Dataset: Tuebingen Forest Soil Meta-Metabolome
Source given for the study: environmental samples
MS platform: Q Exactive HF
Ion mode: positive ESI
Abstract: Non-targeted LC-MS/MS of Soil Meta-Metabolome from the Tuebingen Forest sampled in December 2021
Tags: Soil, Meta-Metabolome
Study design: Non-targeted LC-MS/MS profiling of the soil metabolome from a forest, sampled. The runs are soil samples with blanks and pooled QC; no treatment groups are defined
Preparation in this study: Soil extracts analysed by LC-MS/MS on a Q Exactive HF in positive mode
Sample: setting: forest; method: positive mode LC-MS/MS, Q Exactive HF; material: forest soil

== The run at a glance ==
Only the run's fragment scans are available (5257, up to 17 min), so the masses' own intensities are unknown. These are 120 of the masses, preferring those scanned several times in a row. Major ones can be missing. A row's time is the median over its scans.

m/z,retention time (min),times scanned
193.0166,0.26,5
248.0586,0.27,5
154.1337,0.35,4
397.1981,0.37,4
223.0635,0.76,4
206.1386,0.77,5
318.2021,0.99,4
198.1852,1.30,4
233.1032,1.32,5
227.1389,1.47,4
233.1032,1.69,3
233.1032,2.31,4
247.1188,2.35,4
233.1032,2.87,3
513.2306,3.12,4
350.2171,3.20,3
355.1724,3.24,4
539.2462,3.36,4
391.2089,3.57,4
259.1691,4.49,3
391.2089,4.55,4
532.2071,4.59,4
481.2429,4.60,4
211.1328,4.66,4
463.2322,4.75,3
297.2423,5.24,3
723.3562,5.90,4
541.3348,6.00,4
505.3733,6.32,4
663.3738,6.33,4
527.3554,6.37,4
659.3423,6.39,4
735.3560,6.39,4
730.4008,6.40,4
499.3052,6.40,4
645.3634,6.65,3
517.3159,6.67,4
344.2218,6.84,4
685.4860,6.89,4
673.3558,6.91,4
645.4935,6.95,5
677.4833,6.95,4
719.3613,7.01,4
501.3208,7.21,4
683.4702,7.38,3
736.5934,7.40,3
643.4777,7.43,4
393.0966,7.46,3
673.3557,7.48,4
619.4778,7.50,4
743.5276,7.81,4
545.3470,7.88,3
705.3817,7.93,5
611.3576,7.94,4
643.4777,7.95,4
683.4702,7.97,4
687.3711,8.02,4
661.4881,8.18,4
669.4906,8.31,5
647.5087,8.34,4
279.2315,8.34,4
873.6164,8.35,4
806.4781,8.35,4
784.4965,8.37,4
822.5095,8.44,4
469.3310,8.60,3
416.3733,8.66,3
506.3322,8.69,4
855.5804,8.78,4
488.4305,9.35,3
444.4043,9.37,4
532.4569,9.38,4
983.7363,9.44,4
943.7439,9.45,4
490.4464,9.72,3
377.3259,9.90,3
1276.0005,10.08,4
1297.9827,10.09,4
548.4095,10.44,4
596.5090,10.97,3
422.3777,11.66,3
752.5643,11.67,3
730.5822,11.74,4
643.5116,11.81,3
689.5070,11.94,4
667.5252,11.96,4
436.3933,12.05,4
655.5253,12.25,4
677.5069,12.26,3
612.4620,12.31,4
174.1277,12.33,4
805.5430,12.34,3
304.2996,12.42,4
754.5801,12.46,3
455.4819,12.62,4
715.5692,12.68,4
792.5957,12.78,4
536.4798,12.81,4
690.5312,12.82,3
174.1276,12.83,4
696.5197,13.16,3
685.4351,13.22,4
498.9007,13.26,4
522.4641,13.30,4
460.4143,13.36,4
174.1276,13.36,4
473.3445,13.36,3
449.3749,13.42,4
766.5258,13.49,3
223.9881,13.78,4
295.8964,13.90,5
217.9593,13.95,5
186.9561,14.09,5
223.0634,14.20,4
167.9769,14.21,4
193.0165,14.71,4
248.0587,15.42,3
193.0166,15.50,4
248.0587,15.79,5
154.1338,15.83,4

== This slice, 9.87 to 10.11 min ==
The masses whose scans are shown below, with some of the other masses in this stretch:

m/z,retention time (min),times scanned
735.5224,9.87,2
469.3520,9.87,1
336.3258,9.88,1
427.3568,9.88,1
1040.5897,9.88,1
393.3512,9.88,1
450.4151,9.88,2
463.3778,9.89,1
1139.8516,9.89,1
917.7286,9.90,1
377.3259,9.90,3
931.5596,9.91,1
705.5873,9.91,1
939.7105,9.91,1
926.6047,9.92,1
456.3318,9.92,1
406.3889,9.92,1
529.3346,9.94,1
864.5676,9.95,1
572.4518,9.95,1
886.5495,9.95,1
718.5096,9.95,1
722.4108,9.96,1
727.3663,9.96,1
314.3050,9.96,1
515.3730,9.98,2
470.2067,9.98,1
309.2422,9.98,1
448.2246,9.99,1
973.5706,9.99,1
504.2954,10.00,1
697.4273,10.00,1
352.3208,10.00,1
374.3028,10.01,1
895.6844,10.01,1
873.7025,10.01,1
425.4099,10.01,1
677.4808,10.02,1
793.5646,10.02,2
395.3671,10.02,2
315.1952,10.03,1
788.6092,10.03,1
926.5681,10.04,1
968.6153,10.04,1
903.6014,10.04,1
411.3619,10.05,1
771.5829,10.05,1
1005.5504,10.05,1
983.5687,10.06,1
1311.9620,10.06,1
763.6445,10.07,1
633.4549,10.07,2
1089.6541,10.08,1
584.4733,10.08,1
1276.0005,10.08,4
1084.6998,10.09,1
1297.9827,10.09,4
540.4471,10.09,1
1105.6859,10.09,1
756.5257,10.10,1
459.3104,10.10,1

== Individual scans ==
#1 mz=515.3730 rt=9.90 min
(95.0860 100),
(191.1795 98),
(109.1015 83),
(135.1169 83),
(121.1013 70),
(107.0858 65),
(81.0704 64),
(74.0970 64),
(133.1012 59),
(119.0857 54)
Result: Fragments with one fitting formula: 119.0857 C9H11+, 109.1015 C8H13+, 107.0858 C8H11+, 95.0860 C7H11+, 81.0704 C6H9+.

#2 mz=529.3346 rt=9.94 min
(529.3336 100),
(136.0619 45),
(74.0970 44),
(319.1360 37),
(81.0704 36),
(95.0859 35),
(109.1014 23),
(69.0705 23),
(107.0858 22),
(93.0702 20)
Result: Fragments with one fitting formula: 136.0619 C5H6N5+, 109.1014 C8H13+, 107.0858 C8H11+, 95.0859 C7H11+, 93.0702 C7H9+, 81.0704 C6H9+. Commonly read as 136.0619 (protonated adenine), though other structures fit.

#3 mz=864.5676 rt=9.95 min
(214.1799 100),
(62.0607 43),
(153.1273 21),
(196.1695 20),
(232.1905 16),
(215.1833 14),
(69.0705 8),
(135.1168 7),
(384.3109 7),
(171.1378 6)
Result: Fragments with one fitting formula: 171.1378 C10H19O2+, 153.1273 C10H17O+.

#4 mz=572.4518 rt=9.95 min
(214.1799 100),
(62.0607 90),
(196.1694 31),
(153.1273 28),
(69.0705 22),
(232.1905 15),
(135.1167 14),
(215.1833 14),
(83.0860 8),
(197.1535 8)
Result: Best ion formula, uncertain: C32H62NO7+. Another ion of the same compound would help confirm this.
Peak formulas, by exact mass:
  62.0607 = C2H8NO+
  69.0705 = C5H9+
  83.0860 = C6H11+
  153.1273 = C10H17O+
  196.1694 = C12H22NO+
  197.1535 = C12H21O2+
  214.1799 = C12H24NO2+
  232.1905 = C12H26NO3+

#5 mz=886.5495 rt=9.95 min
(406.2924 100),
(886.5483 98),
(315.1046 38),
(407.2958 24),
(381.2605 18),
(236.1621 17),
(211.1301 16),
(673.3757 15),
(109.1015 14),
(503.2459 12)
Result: Fragments with one fitting formula: 109.1015 C8H13+.

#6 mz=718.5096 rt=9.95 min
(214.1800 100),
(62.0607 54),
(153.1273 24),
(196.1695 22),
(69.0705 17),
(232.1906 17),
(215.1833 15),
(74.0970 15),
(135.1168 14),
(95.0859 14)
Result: Fragments with one fitting formula: 153.1273 C10H17O+, 95.0859 C7H11+.

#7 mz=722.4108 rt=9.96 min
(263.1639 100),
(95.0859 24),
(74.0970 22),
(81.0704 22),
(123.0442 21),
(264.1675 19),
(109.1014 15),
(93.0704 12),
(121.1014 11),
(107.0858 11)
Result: Best ion formula, uncertain: C38H60NO12+.
Peak formulas, by exact mass:
  81.0704 = C6H9+
  93.0704 = C7H9+
  95.0859 = C7H11+
  107.0858 = C8H11+
  109.1014 = C8H13+
  123.0442 = C7H7O2+
  263.1639 = C16H23O3+

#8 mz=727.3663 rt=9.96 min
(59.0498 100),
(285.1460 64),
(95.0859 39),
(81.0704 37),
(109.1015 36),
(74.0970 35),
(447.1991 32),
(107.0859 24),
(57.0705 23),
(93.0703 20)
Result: Best ion formula, uncertain: C38H56NaO12+. Another ion of the same compound would help confirm this.
Peak formulas, by exact mass:
  57.0705 = C4H9+
  59.0498 = C3H7O+
  81.0704 = C6H9+
  93.0703 = C7H9+
  95.0859 = C7H11+
  107.0859 = C8H11+
  109.1015 = C8H13+
  285.1460 = C16H22NaO3+
  447.1991 = C22H32NaO8+

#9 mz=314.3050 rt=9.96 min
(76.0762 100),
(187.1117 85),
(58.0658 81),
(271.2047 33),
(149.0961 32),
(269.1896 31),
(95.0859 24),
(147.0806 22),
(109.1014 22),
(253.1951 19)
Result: Ion C19H40NO2+, likely [M+H]+ of C19H39NO2; structure open.

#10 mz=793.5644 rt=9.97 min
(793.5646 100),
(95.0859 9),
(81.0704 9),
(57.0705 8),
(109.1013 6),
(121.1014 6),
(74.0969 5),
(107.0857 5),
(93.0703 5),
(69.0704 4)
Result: Ion C40H82NaO13+, likely [M+Na]+ of C40H82O13; structure open. Class: Organooxygen compounds. Another ion of the same compound would help confirm this.
Peak formulas, by exact mass:
  57.0705 = C4H9+
  69.0704 = C5H9+
  81.0704 = C6H9+
  93.0703 = C7H9+
  95.0859 = C7H11+
  107.0857 = C8H11+
  109.1013 = C8H13+
  793.5646 = C40H82NaO13+ (precursor)

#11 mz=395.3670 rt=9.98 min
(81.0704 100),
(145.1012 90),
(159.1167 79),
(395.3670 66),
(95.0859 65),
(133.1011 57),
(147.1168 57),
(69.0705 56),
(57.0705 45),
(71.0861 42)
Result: Ion C29H47+, likely [M+H-2H2O]+ of C29H50O2; structure open. Class: Steroids and steroid derivatives.
Peak formulas, by exact mass:
  57.0705 = C4H9+
  69.0705 = C5H9+
  71.0861 = C5H11+
  81.0704 = C6H9+
  95.0859 = C7H11+
  395.3670 = C29H47+ (precursor)

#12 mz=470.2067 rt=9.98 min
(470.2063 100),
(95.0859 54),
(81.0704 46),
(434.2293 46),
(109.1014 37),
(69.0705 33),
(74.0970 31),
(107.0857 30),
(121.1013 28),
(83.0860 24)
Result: Fragments with one fitting formula: 109.1014 C8H13+, 107.0857 C8H11+, 95.0859 C7H11+, 83.0860 C6H11+, 81.0704 C6H9+.

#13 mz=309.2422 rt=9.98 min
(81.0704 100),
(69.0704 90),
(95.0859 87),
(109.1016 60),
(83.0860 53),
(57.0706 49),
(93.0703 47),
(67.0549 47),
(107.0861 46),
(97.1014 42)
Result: Tentatively the lipid FA 18:3;O methyl ester (C19H32O3, [M+H]+).
Peak formulas, by exact mass:
  57.0706 = C4H9+
  67.0549 = C5H7+
  69.0704 = C5H9+
  81.0704 = C6H9+
  83.0860 = C6H11+
  93.0703 = C7H9+
  95.0859 = C7H11+
  97.1014 = C7H13+
  107.0861 = C8H11+
  109.1016 = C8H13+

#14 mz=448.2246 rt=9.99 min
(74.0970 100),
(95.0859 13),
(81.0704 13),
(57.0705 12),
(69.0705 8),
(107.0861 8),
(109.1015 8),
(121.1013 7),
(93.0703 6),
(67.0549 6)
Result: Fragments with one fitting formula: 109.1015 C8H13+, 107.0861 C8H11+, 95.0859 C7H11+, 93.0703 C7H9+, 81.0704 C6H9+.

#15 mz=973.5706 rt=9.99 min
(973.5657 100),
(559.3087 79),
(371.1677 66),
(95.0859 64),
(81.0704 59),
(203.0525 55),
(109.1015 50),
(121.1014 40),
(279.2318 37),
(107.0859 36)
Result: Fragments with one fitting formula: 109.1015 C8H13+, 107.0859 C8H11+, 95.0859 C7H11+, 81.0704 C6H9+.

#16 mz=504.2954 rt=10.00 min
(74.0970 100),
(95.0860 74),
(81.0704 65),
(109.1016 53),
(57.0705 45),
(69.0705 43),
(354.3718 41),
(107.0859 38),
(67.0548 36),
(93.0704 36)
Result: Fragments with one fitting formula: 109.1016 C8H13+, 107.0859 C8H11+, 95.0860 C7H11+, 93.0704 C7H9+, 81.0704 C6H9+.

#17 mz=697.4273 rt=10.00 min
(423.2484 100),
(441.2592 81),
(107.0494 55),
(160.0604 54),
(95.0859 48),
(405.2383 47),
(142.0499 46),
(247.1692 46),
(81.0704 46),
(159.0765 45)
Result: Fragments with one fitting formula: 160.0604 C6H10NO4+, 159.0765 C6H11N2O3+, 142.0499 C6H8NO3+, 107.0494 C7H7O+, 95.0859 C7H11+, 81.0704 C6H9+.

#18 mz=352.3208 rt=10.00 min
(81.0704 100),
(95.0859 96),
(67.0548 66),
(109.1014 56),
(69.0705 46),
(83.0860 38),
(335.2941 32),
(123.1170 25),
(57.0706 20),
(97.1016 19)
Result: Ion C22H42NO2+, likely [M+NH4]+ of C22H38O2; structure open.
Peak formulas, by exact mass:
  57.0706 = C4H9+
  67.0548 = C5H7+
  69.0705 = C5H9+
  81.0704 = C6H9+
  83.0860 = C6H11+
  95.0859 = C7H11+
  97.1016 = C7H13+
  109.1014 = C8H13+
  335.2941 = C22H39O2+ (NH3 lost)

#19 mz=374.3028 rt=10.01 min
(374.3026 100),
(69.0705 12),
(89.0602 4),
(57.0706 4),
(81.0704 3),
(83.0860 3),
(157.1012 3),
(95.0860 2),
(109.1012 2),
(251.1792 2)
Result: Ion formula C22H41NNaO2+; adduct and structure open. Another ion of the same compound would help confirm this.
Peak formulas, by exact mass:
  57.0706 = C4H9+
  69.0705 = C5H9+
  81.0704 = C6H9+
  83.0860 = C6H11+
  95.0860 = C7H11+
  109.1012 = C8H13+
  157.1012 = C12H13+
  374.3026 = C22H41NNaO2+ (precursor)

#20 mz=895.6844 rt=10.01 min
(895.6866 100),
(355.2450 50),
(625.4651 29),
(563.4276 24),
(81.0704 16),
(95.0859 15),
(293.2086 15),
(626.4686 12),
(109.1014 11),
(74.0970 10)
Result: Fragments with one fitting formula: 109.1014 C8H13+, 95.0859 C7H11+, 81.0704 C6H9+.

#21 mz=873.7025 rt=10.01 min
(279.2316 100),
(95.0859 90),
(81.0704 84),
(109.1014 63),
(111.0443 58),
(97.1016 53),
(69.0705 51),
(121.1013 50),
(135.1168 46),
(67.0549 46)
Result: Fragments with one fitting formula: 111.0443 C6H7O2+, 109.1014 C8H13+, 97.1016 C7H13+, 95.0859 C7H11+, 81.0704 C6H9+.

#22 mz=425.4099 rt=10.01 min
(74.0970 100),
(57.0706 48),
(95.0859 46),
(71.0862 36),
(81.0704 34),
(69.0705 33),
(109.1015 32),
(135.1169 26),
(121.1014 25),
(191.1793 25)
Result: Fragments with one fitting formula: 109.1015 C8H13+, 95.0859 C7H11+.

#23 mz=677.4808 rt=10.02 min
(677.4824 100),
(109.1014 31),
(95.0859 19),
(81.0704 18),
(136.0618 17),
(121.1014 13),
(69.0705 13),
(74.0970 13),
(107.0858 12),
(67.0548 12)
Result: Ion C34H70NaO11+, likely [M+Na]+ of C34H70O11; structure open. Another ion of the same compound would help confirm this.
Peak formulas, by exact mass:
  67.0548 = C5H7+
  69.0705 = C5H9+
  81.0704 = C6H9+
  95.0859 = C7H11+
  107.0858 = C8H11+
  109.1014 = C8H13+
  677.4824 = C34H70NaO11+ (precursor)

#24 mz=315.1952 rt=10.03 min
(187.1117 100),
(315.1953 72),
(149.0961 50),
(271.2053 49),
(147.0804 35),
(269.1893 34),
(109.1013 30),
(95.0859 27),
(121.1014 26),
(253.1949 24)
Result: Ion formula C20H27O3+; adduct and structure open. Class: Prenol lipids.
Peak formulas, by exact mass:
  95.0859 = C7H11+
  109.1013 = C8H13+
  147.0804 = C10H11O+
  149.0961 = C10H13O+
  187.1117 = C13H15O+
  253.1949 = C19H25+ (CH2O3 lost)
  269.1893 = C19H25O+ (CH2O2 lost)
  271.2053 = C19H27O+ (CO2 lost)
  315.1953 = C20H27O3+ (precursor)

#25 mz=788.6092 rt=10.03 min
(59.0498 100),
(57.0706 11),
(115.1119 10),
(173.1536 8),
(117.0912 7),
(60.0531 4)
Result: Appears at about the same time as scan 10, and together they fit one molecule, C40H82O13, as [M+Na]+ there and [M+NH4]+ here. So this ion is probably C40H86NO13+.
Chance of each structure for C40H82O13 [M+NH4]+:
  CCCCOCC(C)OCC(C)OCC(C)OCC(C)OCC(C)OCC(C)OCC(C)OCC(C)OCC(C)OCC(C)OCC(C)OCC(C)O: 0.40
  CCCCOC(C)COC(C)COC(C)COC(C)COC(C)COC(C)COC(C)COC(C)COC(C)COC(C)COC(C)COC(C)CO: 0.26
  not listed: 0.34
Peak formulas, by exact mass:
  57.0706 = C4H9+
  59.0498 = C3H7O+
  115.1119 = C7H15O+
  117.0912 = C6H13O2+
  173.1536 = C10H21O2+

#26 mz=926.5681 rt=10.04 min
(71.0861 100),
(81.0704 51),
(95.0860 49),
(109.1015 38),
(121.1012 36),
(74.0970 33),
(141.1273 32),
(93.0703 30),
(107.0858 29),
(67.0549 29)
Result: Fragments with one fitting formula: 141.1273 C9H17O+, 109.1015 C8H13+, 107.0858 C8H11+, 95.0860 C7H11+, 93.0703 C7H9+.

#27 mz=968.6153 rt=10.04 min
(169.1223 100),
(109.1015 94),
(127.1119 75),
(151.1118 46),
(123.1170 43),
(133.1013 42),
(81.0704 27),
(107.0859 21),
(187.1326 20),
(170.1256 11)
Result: Fragments with one fitting formula: 169.1223 C10H17O2+, 151.1118 C10H15O+, 127.1119 C8H15O+, 109.1015 C8H13+, 107.0859 C8H11+.

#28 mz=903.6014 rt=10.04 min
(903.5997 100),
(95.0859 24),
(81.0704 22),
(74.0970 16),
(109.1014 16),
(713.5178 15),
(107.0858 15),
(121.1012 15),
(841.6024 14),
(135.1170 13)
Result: Fragments with one fitting formula: 109.1014 C8H13+, 107.0858 C8H11+, 95.0859 C7H11+, 81.0704 C6H9+, 74.0970 C4H12N+.

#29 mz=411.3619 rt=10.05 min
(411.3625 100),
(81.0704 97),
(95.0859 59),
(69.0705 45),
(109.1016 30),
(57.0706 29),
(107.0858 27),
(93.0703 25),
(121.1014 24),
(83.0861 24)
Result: Ion C29H47O+, likely [M+H]+ of C29H46O; structure open. Class: Steroids and steroid derivatives.
Chance of each structure:
  Stigmasta-3,5-dien-7-one, CCC(CCC(C)C1CCC2C3C(=O)C=C4C=CCCC4(C)C3CCC12C)C(C)C as [M+H]+: 0.32
  CCC(CCC(C)C1CCC2C3C(=O)C=C4CC(O)CCC4(C)C3CCC12C)C(C)C as [M+H-H2O]+: 0.06
  Stigmasta-4,6-dien-3-one, CCC(CCC(C)C1CCC2C3C=CC4=CC(=O)CCC4(C)C3CCC12C)C(C)C as [M+H]+: 0.04
  not listed: 0.58
Peak formulas, by exact mass:
  57.0706 = C4H9+
  69.0705 = C5H9+
  81.0704 = C6H9+
  83.0861 = C6H11+
  93.0703 = C7H9+
  95.0859 = C7H11+
  107.0858 = C8H11+
  109.1016 = C8H13+
  411.3625 = C29H47O+ (precursor)

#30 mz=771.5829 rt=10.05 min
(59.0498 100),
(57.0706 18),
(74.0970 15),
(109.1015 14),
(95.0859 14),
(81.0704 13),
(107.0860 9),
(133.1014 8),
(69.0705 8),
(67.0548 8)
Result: Appears at about the same time as scan 10, and the two masses fit one molecule, C40H82O13, as [M+Na]+ there and [M+H]+ here. That would make the ion C40H83O13+.
Peak formulas, by exact mass:
  57.0706 = C4H9+
  59.0498 = C3H7O+
  67.0548 = C5H7+
  69.0705 = C5H9+
  81.0704 = C6H9+
  95.0859 = C7H11+
  107.0860 = C8H11+
  109.1015 = C8H13+

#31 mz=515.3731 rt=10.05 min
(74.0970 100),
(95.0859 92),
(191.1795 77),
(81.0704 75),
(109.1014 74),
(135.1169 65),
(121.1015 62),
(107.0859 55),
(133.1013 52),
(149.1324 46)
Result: Ion C32H51O5+, likely [M+H]+ of C32H50O5; structure open. A better scan would help confirm this.
Peak formulas, by exact mass:
  81.0704 = C6H9+
  95.0859 = C7H11+
  107.0859 = C8H11+
  109.1014 = C8H13+
  149.1324 = C11H17+
  191.1795 = C14H23+

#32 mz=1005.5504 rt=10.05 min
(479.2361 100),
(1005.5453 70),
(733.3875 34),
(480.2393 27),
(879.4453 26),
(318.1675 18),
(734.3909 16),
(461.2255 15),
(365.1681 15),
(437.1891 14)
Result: Unknown.

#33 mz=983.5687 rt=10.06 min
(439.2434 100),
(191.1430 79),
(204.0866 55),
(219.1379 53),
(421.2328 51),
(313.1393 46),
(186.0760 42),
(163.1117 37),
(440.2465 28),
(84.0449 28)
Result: Fragments with one fitting formula: 163.1117 C11H15O+, 84.0449 C4H6NO+. Commonly read as 84.0449 (glutamate or glutamine fragment), though other structures fit.

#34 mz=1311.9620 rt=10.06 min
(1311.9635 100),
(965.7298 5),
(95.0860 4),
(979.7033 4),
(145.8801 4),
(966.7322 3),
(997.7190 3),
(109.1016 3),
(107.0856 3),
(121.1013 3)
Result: Fragments with one fitting formula: 109.1016 C8H13+, 107.0856 C8H11+, 95.0860 C7H11+.

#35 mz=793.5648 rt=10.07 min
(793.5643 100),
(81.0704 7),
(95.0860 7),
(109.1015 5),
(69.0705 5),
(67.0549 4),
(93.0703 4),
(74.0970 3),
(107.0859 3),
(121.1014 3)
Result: Ion C40H82NaO13+, likely [M+Na]+ of C40H82O13; structure open. Class: Organooxygen compounds. Another ion of the same compound would help confirm this.
Peak formulas, by exact mass:
  67.0549 = C5H7+
  69.0705 = C5H9+
  81.0704 = C6H9+
  93.0703 = C7H9+
  95.0860 = C7H11+
  107.0859 = C8H11+
  109.1015 = C8H13+
  793.5643 = C40H82NaO13+ (precursor)

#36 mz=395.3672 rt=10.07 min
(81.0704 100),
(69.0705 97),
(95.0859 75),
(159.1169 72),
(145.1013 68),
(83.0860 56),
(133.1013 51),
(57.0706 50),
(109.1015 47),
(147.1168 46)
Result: Ion C29H47+, likely [M+H-2H2O]+ of C29H50O2; structure open. Class: Steroids and steroid derivatives.
Peak formulas, by exact mass:
  57.0706 = C4H9+
  69.0705 = C5H9+
  81.0704 = C6H9+
  83.0860 = C6H11+
  95.0859 = C7H11+
  109.1015 = C8H13+

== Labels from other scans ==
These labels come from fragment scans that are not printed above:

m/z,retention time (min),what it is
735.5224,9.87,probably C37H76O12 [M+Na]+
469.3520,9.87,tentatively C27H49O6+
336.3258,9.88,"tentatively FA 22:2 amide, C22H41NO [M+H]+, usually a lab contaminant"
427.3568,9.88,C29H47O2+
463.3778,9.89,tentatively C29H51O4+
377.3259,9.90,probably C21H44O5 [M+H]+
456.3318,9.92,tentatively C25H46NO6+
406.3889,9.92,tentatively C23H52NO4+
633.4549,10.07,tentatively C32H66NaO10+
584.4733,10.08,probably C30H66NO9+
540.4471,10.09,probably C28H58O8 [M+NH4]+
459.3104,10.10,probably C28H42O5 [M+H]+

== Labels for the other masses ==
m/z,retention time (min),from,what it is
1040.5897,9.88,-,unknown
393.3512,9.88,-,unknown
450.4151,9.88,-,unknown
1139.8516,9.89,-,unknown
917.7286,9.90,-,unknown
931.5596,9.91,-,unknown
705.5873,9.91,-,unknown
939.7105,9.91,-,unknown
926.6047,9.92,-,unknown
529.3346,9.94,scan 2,unknown
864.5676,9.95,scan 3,unknown
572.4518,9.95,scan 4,tentatively C32H62NO7+
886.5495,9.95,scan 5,unknown
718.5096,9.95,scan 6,unknown
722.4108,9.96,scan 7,tentatively C38H60NO12+
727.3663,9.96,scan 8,tentatively C38H56NaO12+
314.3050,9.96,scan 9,probably C19H39NO2 [M+H]+
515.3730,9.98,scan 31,probably C32H50O5 [M+H]+
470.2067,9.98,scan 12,unknown
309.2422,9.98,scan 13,"tentatively FA 18:3;O methyl ester, C19H32O3 [M+H]+"
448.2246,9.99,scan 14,unknown
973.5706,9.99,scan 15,unknown
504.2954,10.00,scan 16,unknown
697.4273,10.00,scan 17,unknown
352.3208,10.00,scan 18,probably C22H38O2 [M+NH4]+
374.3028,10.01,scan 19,probably C22H41NNaO2+
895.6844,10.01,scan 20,unknown
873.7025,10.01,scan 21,unknown
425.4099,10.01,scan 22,unknown
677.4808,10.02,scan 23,probably C34H70O11 [M+Na]+
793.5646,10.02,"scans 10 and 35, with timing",probably [M+Na]+ of the molecule that gives 788.6092 (C40H82O13)
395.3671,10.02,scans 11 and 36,probably C29H50O2 [M+H-2H2O]+
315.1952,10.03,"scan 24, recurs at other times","C20H27O3+ (perhaps background, or a peak's tail)"
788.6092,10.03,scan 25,probably C40H82O13 [M+NH4]+
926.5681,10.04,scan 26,unknown
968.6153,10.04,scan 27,unknown
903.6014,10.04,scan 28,unknown
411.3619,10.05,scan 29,probably C29H46O [M+H]+
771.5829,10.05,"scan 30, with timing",probably [M+H]+ of the molecule that gives 788.6092 (C40H82O13)
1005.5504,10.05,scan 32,unknown
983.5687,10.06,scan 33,unknown
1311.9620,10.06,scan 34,unknown
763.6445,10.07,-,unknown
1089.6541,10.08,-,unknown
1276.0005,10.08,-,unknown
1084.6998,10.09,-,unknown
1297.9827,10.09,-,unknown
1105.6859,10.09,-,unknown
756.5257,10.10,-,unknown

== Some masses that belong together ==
- At 10.03 min, 3 masses probably come from one molecule, C40H82O13: 788.6092 [M+NH4]+, 771.5829 [M+H]+ and 793.5646 [M+Na]+.